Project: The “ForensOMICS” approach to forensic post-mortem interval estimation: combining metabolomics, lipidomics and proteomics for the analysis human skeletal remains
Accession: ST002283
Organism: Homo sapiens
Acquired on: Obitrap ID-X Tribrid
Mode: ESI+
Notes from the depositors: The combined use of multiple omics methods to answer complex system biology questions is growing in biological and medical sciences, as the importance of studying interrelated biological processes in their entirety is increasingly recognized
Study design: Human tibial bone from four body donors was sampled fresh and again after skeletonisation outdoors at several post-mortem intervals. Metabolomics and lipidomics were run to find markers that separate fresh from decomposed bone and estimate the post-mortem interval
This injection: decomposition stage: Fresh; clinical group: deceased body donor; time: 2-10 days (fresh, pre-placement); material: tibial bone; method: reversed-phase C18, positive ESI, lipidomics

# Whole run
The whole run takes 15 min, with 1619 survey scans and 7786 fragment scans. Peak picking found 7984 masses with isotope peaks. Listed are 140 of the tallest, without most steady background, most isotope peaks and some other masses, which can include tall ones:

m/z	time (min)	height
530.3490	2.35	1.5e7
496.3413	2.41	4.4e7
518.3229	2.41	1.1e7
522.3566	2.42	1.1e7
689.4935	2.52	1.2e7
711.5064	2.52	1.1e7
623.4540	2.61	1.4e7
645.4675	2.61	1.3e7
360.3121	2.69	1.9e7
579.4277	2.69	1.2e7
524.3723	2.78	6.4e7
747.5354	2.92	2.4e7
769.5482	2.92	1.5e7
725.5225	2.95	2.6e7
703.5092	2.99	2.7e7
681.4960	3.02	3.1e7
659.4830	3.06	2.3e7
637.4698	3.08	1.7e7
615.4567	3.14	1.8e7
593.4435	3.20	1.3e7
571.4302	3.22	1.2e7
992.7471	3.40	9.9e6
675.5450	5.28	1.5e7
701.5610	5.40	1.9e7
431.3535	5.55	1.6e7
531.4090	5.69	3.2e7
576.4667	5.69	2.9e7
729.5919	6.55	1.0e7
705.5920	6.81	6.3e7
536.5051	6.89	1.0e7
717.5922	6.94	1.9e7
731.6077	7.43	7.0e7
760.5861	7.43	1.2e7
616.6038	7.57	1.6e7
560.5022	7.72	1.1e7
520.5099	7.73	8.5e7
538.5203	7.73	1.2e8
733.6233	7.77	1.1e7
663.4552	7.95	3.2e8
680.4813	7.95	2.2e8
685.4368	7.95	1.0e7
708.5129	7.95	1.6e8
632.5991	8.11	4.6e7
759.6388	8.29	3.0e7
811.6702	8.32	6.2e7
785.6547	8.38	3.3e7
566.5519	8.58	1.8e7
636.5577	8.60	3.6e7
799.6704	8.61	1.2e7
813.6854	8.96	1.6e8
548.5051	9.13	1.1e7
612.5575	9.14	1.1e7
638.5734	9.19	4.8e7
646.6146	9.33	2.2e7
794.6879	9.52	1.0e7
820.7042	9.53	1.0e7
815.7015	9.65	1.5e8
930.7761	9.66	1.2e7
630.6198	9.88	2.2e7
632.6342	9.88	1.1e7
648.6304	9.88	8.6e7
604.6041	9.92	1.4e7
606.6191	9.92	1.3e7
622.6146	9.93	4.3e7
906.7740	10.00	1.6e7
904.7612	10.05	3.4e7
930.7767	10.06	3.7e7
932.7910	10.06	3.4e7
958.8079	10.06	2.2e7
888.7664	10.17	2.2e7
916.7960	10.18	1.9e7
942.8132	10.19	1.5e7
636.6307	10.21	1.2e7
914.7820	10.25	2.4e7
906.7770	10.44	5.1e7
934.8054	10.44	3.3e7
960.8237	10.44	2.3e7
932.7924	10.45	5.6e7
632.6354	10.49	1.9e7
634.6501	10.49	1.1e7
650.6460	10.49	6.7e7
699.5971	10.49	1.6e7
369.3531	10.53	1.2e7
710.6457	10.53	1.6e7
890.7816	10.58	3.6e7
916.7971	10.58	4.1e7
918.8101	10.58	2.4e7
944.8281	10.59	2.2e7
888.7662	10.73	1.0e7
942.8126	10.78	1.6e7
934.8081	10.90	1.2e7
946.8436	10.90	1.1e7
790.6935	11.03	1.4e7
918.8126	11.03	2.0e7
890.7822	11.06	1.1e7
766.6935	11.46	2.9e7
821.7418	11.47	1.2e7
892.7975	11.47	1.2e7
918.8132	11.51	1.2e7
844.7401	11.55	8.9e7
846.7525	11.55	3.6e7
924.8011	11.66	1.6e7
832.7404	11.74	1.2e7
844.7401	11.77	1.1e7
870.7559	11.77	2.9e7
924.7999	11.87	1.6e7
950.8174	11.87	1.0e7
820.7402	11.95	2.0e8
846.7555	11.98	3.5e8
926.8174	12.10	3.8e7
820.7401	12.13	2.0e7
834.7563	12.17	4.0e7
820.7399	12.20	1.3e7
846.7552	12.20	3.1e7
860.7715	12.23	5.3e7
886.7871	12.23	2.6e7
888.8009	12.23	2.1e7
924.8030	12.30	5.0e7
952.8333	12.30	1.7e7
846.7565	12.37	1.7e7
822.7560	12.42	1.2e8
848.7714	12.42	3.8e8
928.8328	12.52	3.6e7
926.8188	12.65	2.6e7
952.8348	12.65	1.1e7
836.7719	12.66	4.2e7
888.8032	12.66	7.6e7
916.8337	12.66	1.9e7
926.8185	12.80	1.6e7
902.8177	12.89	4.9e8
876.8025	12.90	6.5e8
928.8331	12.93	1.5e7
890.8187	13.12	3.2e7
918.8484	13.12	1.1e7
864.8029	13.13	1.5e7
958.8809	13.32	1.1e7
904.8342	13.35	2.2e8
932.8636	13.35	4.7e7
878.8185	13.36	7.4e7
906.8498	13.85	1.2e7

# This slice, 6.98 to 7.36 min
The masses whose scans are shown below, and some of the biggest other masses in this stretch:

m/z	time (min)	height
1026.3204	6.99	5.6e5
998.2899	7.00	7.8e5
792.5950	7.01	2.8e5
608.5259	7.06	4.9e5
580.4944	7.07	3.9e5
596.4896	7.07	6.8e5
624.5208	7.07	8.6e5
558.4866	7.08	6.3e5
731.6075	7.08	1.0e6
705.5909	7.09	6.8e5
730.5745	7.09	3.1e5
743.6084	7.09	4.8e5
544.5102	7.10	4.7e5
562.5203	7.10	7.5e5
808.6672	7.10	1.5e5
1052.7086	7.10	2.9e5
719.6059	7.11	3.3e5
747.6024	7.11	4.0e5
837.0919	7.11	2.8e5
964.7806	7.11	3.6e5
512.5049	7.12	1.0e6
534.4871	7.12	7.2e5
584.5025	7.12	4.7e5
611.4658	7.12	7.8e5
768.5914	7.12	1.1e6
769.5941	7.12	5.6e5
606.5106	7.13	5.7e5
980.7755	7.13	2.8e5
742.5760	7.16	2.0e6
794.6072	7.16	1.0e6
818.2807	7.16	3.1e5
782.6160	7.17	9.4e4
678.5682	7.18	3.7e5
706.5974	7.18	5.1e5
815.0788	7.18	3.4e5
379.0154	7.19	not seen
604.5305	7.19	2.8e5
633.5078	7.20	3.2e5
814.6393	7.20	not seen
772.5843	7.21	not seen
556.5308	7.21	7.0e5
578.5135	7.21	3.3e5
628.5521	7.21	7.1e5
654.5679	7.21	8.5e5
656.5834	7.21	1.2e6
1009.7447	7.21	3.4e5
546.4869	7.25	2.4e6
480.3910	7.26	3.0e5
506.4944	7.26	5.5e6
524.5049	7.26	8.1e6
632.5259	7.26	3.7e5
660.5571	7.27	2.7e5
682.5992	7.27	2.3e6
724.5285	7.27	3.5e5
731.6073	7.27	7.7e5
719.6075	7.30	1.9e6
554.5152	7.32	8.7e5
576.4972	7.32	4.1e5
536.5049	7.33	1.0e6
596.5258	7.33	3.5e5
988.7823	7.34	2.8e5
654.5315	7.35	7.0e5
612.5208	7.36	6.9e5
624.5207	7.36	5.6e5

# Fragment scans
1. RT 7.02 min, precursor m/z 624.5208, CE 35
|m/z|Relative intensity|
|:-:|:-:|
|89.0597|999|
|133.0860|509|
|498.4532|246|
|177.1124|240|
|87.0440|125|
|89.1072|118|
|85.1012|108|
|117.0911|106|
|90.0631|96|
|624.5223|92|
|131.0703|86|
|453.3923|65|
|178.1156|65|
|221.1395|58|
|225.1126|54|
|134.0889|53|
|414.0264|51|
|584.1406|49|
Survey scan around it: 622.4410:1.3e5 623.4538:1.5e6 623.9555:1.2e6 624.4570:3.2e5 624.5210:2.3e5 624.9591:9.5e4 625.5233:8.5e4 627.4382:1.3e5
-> Best ion formula, uncertain: C37H70NO6+. Confidence 0.80. The spectrum may be mixed.
Peak assignments: 624.5223 C37H70NO6+ precursor; 498.4532 C30H60NO4+; 453.3923 C28H53O4+; 225.1126 C12H17O4+; 131.0703 C6H11O3+; 117.0911 C6H13O2+; 87.0440 C4H7O2+; 85.1012 C6H13+

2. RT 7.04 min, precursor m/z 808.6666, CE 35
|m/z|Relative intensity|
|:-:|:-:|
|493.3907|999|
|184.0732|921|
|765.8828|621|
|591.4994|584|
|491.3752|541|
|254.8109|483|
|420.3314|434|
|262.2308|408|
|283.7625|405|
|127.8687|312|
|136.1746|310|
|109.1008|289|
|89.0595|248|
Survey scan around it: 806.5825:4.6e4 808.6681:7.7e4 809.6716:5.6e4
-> By mass alone: 109.1008 C8H13+, 89.0595 C4H9O2+. Possible markers: 89.0595 (polyethylene glycol unit).

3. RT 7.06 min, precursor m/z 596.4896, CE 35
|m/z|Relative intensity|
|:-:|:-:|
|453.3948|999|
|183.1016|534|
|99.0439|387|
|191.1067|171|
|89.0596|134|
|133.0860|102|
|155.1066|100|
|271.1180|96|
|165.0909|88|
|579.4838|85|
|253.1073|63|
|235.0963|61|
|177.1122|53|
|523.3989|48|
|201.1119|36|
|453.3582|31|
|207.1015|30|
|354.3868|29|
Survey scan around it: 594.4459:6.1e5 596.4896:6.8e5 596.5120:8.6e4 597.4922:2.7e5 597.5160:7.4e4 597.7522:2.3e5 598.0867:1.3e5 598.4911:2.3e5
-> Best ion formula, uncertain: C35H66NO6+. This spectrum alone may not be enough to confirm it. Confidence 0.64.
Peak assignments: 523.3989 C31H55O6+ (C4H11N lost); 453.3948 C28H53O4+; 271.1180 C13H19O6+; 253.1073 C13H17O5+; 235.0963 C13H15O4+; 191.1067 C12H15O2+; 183.1016 C10H15O3+; 165.0909 C10H13O2+; 155.1066 C9H15O2+; 99.0439 C5H7O2+

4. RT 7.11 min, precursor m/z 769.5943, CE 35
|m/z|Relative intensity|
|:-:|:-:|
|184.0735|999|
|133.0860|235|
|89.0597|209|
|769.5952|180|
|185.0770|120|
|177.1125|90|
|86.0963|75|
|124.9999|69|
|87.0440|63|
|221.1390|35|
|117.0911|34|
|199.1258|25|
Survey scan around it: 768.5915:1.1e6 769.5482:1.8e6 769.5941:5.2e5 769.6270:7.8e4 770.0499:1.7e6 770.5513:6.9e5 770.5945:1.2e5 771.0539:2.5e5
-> Probably PC O-36:4, C44H82NO7P, as [M+H]+. What was isolated is the M+1 isotope of that ion. Confidence 0.87. The spectrum may be mixed.

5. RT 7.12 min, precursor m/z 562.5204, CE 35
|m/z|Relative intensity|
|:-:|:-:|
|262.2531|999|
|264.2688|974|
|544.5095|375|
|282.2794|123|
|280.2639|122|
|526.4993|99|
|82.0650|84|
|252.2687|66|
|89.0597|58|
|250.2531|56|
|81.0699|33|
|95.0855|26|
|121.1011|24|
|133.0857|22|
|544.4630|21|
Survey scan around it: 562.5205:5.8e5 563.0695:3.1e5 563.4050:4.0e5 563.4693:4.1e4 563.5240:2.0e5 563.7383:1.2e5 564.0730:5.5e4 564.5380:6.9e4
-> Lipid: Cer 36:3;O2 (C36H67NO3, [M+H]+).
Peak assignments: 544.5095 C36H66NO2+ (H2O lost); 526.4993 C36H64NO+ (2 H2O lost); 282.2794 C18H36NO+; 280.2639 C18H34NO+; 264.2688 C18H34N+; 262.2531 C18H32N+; 252.2687 C17H34N+; 250.2531 C17H32N+; 82.0650 C5H8N+

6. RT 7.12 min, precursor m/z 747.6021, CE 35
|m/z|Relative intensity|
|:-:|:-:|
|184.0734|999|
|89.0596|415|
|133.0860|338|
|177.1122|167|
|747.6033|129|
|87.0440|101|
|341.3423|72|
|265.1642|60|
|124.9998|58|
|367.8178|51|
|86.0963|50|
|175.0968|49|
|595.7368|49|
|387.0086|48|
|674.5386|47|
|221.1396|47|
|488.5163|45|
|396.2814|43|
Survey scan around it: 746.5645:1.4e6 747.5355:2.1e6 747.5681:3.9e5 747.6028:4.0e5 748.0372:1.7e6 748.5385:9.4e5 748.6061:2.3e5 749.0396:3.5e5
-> By mass alone: 89.0596 C4H9O2+, 87.0440 C4H7O2+, 86.0963 C5H12N+. Possible markers: 89.0596 (polyethylene glycol unit). The spectrum may be mixed.

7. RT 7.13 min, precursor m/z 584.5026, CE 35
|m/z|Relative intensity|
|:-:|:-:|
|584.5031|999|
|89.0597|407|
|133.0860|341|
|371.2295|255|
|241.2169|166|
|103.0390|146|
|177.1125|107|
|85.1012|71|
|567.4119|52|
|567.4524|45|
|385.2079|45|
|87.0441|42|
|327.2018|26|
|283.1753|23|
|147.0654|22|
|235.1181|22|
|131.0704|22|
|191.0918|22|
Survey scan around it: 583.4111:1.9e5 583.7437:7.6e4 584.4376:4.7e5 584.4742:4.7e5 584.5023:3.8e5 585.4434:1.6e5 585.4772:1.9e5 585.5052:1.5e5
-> Appears at about the same time as scan 5, and together they fit one molecule, C36H67NO3, as [M+H]+ there and [M+Na]+ here. Probably Cer 36:3;O2, C36H67NO3, as [M+Na]+. Another ion of the same compound would help confirm this. Confidence 0.75. The spectrum may be mixed.
Peak assignments: 584.5031 C36H67NNaO3+ precursor; 241.2169 C15H29O2+; 131.0704 C6H11O3+; 103.0390 C4H7O3+; 87.0441 C4H7O2+; 85.1012 C6H13+

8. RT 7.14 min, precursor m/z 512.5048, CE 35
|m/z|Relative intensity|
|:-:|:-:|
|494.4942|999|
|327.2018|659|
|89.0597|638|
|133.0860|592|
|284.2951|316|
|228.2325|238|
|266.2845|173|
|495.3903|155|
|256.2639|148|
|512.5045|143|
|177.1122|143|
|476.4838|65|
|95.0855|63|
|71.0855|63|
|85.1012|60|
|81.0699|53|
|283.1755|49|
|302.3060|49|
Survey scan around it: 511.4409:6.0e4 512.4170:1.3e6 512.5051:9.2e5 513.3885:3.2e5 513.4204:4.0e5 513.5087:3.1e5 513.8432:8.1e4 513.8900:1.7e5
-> Ion C32H66NO3+, likely [M+H]+ of C32H65NO3; structure open. Confidence 0.95. The spectrum may be mixed.
Peak assignments: 512.5045 C32H66NO3+ precursor; 494.4942 C32H64NO2+ (H2O lost); 476.4838 C32H62NO+ (2 H2O lost); 302.3060 C18H40NO2+; 284.2951 C18H38NO+; 266.2845 C18H36N+; 256.2639 C16H34NO+; 228.2325 C14H30NO+; 95.0855 C7H11+; 85.1012 C6H13+; 81.0699 C6H9+; 71.0855 C5H11+

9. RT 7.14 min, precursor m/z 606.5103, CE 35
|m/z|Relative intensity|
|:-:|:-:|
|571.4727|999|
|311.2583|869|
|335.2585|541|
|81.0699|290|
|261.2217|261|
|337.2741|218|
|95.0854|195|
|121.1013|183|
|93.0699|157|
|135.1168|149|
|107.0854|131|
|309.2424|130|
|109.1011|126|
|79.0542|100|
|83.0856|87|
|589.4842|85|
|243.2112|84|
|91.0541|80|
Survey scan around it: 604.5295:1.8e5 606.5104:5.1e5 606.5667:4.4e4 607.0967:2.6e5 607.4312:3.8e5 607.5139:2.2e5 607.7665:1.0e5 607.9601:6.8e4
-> [M+NH4]+ of DG 16:1_18:3, C37H64O5 (rule-based lipid annotation).
Peak assignments: 589.4842 C37H65O5+ (NH3 lost); 571.4727 C37H63O4+ (H2O + NH3 lost); 337.2741 C21H37O3+; 335.2585 C21H35O3+; 311.2583 C19H35O3+; 309.2424 C19H33O3+; 261.2217 C18H29O+; 243.2112 C18H27+; 135.1168 C10H15+; 121.1013 C9H13+; 109.1011 C8H13+; 107.0854 C8H11+; 95.0854 C7H11+; 93.0699 C7H9+; 91.0541 C7H7+; 83.0856 C6H11+; 81.0699 C6H9+; 79.0542 C6H7+

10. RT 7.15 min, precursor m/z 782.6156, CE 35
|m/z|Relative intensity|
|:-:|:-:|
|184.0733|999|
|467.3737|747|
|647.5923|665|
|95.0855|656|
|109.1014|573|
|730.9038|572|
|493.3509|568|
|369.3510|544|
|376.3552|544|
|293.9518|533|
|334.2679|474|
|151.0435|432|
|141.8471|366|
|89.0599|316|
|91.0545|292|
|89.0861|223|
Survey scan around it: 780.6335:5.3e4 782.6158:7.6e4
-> By mass alone: 109.1014 C8H13+, 95.0855 C7H11+, 91.0545 C7H7+, 89.0599 C4H9O2+. Possible markers: 91.0545 (benzyl or tropylium), 89.0599 (polyethylene glycol unit).

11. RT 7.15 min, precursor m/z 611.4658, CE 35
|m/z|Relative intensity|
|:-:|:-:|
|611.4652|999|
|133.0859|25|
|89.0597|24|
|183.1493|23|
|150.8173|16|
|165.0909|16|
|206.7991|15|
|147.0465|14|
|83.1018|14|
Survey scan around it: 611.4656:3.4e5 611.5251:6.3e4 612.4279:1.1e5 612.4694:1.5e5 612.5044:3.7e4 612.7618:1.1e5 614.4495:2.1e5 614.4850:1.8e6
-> Comes out with scan 9, and together they fit one molecule, C37H64O5, as [M+NH4]+ there and [M+Na]+ here. So this ion is probably C37H64NaO5+.

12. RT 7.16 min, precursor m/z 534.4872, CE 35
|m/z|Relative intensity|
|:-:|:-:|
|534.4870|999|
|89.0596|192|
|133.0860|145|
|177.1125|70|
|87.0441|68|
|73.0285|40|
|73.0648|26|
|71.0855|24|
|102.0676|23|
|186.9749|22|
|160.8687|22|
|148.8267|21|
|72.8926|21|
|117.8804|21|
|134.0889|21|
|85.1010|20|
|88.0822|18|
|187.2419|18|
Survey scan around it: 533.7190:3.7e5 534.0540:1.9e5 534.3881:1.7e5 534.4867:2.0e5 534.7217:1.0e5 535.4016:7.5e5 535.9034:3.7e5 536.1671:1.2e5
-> Appears at about the same time as scan 8, and together they fit one molecule, C32H65NO3, as [M+H]+ there and [M+Na]+ here. Probably Cer 32:0;O2, C32H65NO3, as [M+Na]+. Another ion of the same compound would help confirm this. Confidence 0.84. The spectrum may be mixed.
Peak assignments: 534.4870 C32H65NNaO3+ precursor; 87.0441 C4H7O2+; 85.1010 C6H13+; 73.0648 C4H9O+; 73.0285 C3H5O2+; 71.0855 C5H11+

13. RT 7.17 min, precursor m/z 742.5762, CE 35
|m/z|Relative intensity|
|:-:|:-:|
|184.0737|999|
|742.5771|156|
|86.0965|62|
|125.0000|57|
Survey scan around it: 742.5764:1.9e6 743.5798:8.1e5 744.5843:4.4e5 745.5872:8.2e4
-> Probably PC O-34:3, C42H80NO7P, as [M+H]+. Confidence 0.86.
Peak assignments: 742.5771 C42H81NO7P+ precursor; 184.0737 C5H15NO4P+; 125.0000 C2H6O4P+; 86.0965 C5H12N+

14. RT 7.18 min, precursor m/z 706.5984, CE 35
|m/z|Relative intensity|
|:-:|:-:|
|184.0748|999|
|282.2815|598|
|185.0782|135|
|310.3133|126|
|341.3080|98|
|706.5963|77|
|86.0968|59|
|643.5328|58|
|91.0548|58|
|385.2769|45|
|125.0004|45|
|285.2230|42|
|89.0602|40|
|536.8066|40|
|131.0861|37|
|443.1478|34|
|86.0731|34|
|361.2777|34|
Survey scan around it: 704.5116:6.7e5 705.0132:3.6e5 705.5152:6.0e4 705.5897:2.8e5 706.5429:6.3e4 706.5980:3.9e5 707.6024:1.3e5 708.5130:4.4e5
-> Best ion formula, uncertain: C39H82N2O6P+. What was isolated is the M+1 isotope of that ion.

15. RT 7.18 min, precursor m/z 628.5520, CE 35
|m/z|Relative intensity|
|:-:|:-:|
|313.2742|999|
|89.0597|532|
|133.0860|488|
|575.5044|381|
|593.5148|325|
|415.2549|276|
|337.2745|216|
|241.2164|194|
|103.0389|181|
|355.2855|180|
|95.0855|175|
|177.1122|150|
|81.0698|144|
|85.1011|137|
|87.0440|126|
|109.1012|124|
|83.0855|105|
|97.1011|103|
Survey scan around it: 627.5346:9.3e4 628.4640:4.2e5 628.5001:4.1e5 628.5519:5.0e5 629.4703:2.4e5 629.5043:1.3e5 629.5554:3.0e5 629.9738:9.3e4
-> Best ion formula, uncertain: C37H74NO6+. The spectrum may be mixed.
Peak assignments: 593.5148 C37H69O5+ (H2O + NH3 lost); 575.5044 C37H67O4+ (2 H2O + NH3 lost); 355.2855 C21H39O4+; 337.2745 C21H37O3+; 313.2742 C19H37O3+; 241.2164 C15H29O2+; 109.1012 C8H13+; 103.0389 C4H7O3+; 97.1011 C7H13+; 95.0855 C7H11+; 87.0440 C4H7O2+; 85.1011 C6H13+; 83.0855 C6H11+; 81.0698 C6H9+

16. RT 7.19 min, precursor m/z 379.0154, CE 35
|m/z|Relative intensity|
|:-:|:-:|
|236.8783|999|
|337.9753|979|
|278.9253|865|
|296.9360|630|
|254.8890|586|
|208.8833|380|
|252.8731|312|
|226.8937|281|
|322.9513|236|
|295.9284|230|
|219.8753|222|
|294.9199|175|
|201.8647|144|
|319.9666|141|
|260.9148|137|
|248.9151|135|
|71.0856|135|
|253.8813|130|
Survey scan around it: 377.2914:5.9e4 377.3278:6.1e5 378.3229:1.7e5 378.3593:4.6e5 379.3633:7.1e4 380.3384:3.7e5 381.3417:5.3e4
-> Reads as inorganic or metal-containing ion. Confidence 0.80.

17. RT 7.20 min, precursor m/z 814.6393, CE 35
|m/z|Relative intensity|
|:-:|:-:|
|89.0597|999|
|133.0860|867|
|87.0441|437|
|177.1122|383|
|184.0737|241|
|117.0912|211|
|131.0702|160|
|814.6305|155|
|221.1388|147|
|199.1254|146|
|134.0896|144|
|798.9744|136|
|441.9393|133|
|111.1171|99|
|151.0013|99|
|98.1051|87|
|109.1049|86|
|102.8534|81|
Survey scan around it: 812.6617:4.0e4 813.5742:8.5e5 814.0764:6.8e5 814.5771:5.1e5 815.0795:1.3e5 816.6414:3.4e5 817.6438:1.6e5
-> By mass alone: 131.0702 C6H11O3+, 117.0912 C6H13O2+, 111.1171 C8H15+, 89.0597 C4H9O2+, 87.0441 C4H7O2+. Possible markers: 89.0597 (polyethylene glycol unit).

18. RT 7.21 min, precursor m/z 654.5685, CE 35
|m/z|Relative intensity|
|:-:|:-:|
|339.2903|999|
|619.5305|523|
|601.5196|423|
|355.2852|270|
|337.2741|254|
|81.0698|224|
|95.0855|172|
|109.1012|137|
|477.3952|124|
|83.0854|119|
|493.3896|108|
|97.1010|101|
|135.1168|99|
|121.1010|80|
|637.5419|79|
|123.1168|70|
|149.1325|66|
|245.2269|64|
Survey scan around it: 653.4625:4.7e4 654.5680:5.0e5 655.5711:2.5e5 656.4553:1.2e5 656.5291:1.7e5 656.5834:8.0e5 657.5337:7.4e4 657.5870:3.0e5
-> Best ion formula, uncertain: C39H76NO6+.
Peak assignments: 637.5419 C39H73O6+ (NH3 lost); 619.5305 C39H71O5+ (H2O + NH3 lost); 601.5196 C39H69O4+ (2 H2O + NH3 lost); 355.2852 C21H39O4+; 339.2903 C21H39O3+; 337.2741 C21H37O3+; 245.2269 C18H29+; 149.1325 C11H17+; 135.1168 C10H15+; 123.1168 C9H15+; 121.1010 C9H13+; 109.1012 C8H13+; 97.1010 C7H13+; 95.0855 C7H11+; 83.0854 C6H11+; 81.0698 C6H9+

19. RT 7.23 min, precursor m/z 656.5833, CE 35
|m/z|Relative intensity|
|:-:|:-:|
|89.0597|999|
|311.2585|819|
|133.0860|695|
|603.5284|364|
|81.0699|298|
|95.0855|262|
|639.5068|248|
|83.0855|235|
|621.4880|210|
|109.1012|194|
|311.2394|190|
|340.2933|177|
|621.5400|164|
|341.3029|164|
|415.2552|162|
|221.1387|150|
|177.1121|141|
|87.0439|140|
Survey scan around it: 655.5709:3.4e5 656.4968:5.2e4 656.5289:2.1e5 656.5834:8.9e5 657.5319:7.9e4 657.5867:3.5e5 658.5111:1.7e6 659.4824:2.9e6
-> Best ion formula, uncertain: C39H78NO6+. Confidence 0.54.
Peak assignments: 311.2585 C19H35O3+; 109.1012 C8H13+; 95.0855 C7H11+; 87.0439 C4H7O2+; 83.0855 C6H11+; 81.0699 C6H9+

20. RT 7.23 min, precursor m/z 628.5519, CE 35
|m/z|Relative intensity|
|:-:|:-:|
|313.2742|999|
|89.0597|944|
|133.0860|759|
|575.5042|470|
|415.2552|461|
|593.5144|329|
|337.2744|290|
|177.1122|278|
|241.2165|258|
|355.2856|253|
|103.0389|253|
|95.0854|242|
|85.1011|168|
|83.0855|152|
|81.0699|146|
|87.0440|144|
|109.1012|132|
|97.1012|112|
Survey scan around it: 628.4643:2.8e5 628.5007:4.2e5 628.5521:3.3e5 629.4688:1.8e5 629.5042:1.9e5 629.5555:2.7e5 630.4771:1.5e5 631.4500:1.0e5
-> Best ion formula, uncertain: C37H74NO6+. The spectrum may be mixed.
Peak assignments: 593.5144 C37H69O5+ (H2O + NH3 lost); 575.5042 C37H67O4+ (2 H2O + NH3 lost); 355.2856 C21H39O4+; 337.2744 C21H37O3+; 313.2742 C19H37O3+; 241.2165 C15H29O2+; 109.1012 C8H13+; 103.0389 C4H7O3+; 97.1012 C7H13+; 95.0854 C7H11+; 87.0440 C4H7O2+; 85.1011 C6H13+; 83.0855 C6H11+; 81.0699 C6H9+

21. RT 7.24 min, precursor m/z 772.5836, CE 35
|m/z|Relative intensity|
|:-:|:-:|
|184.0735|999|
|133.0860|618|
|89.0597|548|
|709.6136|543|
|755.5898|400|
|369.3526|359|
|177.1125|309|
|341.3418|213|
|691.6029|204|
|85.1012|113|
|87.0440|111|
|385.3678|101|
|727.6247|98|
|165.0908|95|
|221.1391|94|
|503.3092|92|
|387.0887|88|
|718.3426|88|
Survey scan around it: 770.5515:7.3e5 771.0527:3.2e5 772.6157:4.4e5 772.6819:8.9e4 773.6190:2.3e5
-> Best ion formula, uncertain: C43H83NO8P+. This scan alone may not settle the call. Confidence 0.78.
Peak assignments: 385.3678 C24H49O3+; 369.3526 C27H45+; 341.3418 C22H45O2+; 184.0735 C5H15NO4P+; 165.0908 C10H13O2+; 87.0440 C4H7O2+; 85.1012 C6H13+

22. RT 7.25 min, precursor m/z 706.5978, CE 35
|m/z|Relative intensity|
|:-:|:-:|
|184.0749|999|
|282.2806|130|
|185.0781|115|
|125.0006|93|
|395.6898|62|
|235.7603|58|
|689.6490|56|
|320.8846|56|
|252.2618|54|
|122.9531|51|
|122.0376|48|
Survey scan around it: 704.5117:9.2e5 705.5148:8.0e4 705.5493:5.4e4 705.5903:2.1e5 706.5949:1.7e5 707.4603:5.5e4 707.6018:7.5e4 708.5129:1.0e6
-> Best ion formula, uncertain: C39H82N2O6P+. What was isolated is the M+1 isotope of that ion. Confidence 0.88.

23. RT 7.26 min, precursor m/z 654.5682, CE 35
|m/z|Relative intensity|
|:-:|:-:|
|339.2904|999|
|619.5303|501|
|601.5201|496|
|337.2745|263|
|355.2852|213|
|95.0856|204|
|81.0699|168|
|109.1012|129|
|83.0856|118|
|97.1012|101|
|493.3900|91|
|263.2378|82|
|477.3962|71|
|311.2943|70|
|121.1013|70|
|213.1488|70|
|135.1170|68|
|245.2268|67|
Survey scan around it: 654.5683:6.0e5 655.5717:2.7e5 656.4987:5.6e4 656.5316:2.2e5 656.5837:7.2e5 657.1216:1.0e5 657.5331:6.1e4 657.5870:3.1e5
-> Ion C39H76NO6+, likely [M+NH4]+ of C39H72O6; structure open. Confidence 0.93.
Peak assignments: 619.5303 C39H71O5+ (H2O + NH3 lost); 601.5201 C39H69O4+ (2 H2O + NH3 lost); 355.2852 C21H39O4+; 339.2904 C21H39O3+; 337.2745 C21H37O3+; 311.2943 C20H39O2+; 263.2378 C18H31O+; 245.2268 C18H29+; 213.1488 C12H21O3+; 135.1170 C10H15+; 121.1013 C9H13+; 109.1012 C8H13+; 97.1012 C7H13+; 95.0856 C7H11+; 83.0856 C6H11+; 81.0699 C6H9+

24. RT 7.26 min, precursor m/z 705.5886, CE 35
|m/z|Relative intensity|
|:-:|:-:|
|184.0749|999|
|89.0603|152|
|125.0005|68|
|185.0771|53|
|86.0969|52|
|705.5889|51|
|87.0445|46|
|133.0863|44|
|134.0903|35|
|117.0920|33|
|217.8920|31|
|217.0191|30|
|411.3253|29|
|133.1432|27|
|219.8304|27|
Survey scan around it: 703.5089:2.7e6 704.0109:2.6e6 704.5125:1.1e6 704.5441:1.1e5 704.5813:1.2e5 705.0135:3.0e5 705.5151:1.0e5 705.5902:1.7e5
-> Ion formula C39H82N2O6P+; adduct and structure open. Confidence 1.00. Class: Sphingolipids.
Peak assignments: 705.5889 C39H82N2O6P+ precursor; 184.0749 C12H10NO+; 125.0005 C2H6O4P+; 87.0445 C4H7O2+; 86.0969 C5H12N+

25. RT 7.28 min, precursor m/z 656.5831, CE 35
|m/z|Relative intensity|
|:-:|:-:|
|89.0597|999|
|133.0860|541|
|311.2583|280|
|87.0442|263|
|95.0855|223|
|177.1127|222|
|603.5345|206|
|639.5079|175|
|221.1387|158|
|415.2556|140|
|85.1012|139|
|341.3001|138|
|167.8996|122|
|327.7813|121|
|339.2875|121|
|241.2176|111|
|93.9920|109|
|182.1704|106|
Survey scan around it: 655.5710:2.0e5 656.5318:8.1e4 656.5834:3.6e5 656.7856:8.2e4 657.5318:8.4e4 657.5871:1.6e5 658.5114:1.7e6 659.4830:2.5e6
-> Ion C39H78NO6+, likely [M+NH4]+ of C39H74O6; structure open. Confidence 0.74.
Peak assignments: 603.5345 C39H71O4+ (2 H2O + NH3 lost); 311.2583 C19H35O3+; 95.0855 C7H11+; 87.0442 C4H7O2+; 85.1012 C6H13+

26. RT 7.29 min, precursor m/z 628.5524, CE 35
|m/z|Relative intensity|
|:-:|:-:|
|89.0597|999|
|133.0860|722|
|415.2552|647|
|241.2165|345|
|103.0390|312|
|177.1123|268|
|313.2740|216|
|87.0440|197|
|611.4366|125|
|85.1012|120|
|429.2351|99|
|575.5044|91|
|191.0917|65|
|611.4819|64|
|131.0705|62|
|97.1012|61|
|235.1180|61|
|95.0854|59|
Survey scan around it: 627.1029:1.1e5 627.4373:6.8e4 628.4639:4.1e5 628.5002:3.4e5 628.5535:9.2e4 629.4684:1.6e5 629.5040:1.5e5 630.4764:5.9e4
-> Best ion formula, uncertain: C37H74NO6+. The spectrum may be mixed.
Peak assignments: 575.5044 C37H67O4+ (2 H2O + NH3 lost); 313.2740 C19H37O3+; 241.2165 C15H29O2+; 235.1180 C10H19O6+; 191.0917 C8H15O5+; 131.0705 C6H11O3+; 103.0390 C4H7O3+; 97.1012 C7H13+; 95.0854 C7H11+; 87.0440 C4H7O2+; 85.1012 C6H13+

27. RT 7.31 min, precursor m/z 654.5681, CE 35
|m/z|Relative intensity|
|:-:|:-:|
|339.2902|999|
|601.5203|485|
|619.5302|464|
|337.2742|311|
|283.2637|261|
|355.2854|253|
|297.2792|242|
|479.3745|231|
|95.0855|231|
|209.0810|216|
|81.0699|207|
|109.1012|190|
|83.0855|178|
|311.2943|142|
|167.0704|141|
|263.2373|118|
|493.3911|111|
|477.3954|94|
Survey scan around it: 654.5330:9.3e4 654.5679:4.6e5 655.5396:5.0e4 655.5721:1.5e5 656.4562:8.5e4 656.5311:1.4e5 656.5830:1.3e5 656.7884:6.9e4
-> Best ion formula, uncertain: C39H76NO6+.
Peak assignments: 619.5302 C39H71O5+ (H2O + NH3 lost); 601.5203 C39H69O4+ (2 H2O + NH3 lost); 355.2854 C21H39O4+; 339.2902 C21H39O3+; 337.2742 C21H37O3+; 311.2943 C20H39O2+; 297.2792 C19H37O2+; 283.2637 C18H35O2+; 263.2373 C18H31O+; 209.0810 C11H13O4+; 167.0704 C9H11O3+; 109.1012 C8H13+; 95.0855 C7H11+; 83.0855 C6H11+; 81.0699 C6H9+

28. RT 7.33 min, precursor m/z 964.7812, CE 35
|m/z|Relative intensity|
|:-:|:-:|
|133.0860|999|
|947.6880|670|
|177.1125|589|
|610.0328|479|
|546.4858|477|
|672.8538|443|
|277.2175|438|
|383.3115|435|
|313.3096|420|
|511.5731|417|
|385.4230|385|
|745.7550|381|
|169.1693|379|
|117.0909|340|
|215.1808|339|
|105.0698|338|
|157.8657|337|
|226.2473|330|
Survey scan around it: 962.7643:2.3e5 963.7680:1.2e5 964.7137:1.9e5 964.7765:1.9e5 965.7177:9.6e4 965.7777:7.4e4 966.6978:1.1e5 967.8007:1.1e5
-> By mass alone: 117.0909 C6H13O2+, 105.0698 C8H9+.

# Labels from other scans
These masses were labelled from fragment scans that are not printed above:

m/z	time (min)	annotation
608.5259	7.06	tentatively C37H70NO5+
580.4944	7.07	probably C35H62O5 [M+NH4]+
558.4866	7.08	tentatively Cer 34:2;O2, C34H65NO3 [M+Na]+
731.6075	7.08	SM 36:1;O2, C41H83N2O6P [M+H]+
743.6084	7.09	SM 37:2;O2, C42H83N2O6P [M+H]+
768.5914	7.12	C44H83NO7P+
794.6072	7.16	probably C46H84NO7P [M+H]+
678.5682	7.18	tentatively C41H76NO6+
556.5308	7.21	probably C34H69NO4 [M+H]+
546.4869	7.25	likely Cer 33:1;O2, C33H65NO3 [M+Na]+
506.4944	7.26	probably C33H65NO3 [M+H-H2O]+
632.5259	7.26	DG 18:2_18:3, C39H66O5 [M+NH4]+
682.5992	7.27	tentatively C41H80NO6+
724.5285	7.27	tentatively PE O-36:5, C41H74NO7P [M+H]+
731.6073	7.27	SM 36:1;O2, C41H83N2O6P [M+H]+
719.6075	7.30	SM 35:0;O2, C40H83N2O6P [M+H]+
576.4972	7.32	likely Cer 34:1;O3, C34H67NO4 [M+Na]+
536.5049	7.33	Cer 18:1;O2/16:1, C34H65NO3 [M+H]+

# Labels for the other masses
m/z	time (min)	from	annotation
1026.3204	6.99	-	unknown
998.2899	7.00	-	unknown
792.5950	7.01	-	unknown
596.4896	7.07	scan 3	tentatively C35H66NO6+
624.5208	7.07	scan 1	tentatively C37H70NO6+ (the spectrum may be mixed)
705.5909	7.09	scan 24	C39H82N2O6P+
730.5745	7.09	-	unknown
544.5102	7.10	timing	probably [M+H-H2O]+ of the molecule that gives 562.5203 (Cer 36:3;O2)
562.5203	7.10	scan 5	Cer 36:3;O2, C36H67NO3 [M+H]+
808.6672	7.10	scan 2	unknown
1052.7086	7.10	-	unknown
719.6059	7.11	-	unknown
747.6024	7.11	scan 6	unknown
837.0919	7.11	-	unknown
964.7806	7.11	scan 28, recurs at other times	unknown (perhaps background, or a peak's tail)
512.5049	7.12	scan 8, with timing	probably [M+H]+ of the molecule that gives 534.4871 (likely Cer 32:0;O2)
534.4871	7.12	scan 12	likely Cer 32:0;O2, C32H65NO3 [M+Na]+ (the spectrum may be mixed)
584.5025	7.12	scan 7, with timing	probably [M+Na]+ of the molecule that gives 562.5203 (Cer 36:3;O2)
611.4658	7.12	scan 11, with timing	probably [M+Na]+ of the molecule that gives 606.5106 (DG 16:1_18:3)
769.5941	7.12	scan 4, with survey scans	probably an isotope peak of 768.5914
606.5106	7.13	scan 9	DG 16:1_18:3, C37H64O5 [M+NH4]+
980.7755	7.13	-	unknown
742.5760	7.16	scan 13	likely PC O-34:3, C42H80NO7P [M+H]+
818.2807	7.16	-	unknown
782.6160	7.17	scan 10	unknown
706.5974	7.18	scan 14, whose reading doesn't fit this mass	unknown
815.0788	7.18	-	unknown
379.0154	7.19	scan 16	probably an inorganic or metal-containing ion (not in the survey scan, so doubtful)
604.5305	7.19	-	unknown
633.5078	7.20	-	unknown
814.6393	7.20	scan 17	unknown
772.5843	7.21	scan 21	tentatively C43H83NO8P+ (not in the survey scan, so doubtful)
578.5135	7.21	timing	probably [M+Na]+ of the molecule that gives 556.5308 (C34H69NO4)
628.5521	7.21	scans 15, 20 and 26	tentatively C37H74NO6+ (the spectrum may be mixed)
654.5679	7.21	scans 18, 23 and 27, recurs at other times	probably C39H72O6 [M+NH4]+ (perhaps background, or a peak's tail)
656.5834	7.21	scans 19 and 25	probably C39H74O6 [M+NH4]+
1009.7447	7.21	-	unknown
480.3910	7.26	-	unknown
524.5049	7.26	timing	probably [M+H]+ of the molecule that gives 546.4869 (likely Cer 33:1;O2)
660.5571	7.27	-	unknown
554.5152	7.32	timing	probably [M+H]+ of the molecule that gives 576.4972 (likely Cer 34:1;O3)
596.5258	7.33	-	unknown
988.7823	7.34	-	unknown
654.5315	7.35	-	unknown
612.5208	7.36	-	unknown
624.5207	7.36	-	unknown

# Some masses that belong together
- At 7.10 min, 3 masses probably come from one molecule, Cer 36:3;O2 (C36H67NO3): 562.5203 [M+H]+, 584.5025 [M+Na]+ and 544.5102 [M+H-H2O]+.
- At 7.12 min, 2 masses probably come from one molecule, likely Cer 32:0;O2 (C32H65NO3): 534.4871 [M+Na]+ and 512.5049 [M+H]+.
- At 7.13 min, 2 masses probably come from one molecule, DG 16:1_18:3 (C37H64O5): 606.5106 [M+NH4]+ and 611.4658 [M+Na]+.
- At 7.21 min, 2 masses probably come from one molecule, C34H69NO4: 556.5308 [M+H]+ and 578.5135 [M+Na]+.
- At 7.25 min, 2 masses probably come from one molecule, likely Cer 33:1;O2 (C33H65NO3): 546.4869 [M+Na]+ and 524.5049 [M+H]+.
- At 7.32 min, 2 masses probably come from one molecule, likely Cer 34:1;O3 (C34H67NO4): 576.4972 [M+Na]+ and 554.5152 [M+H]+.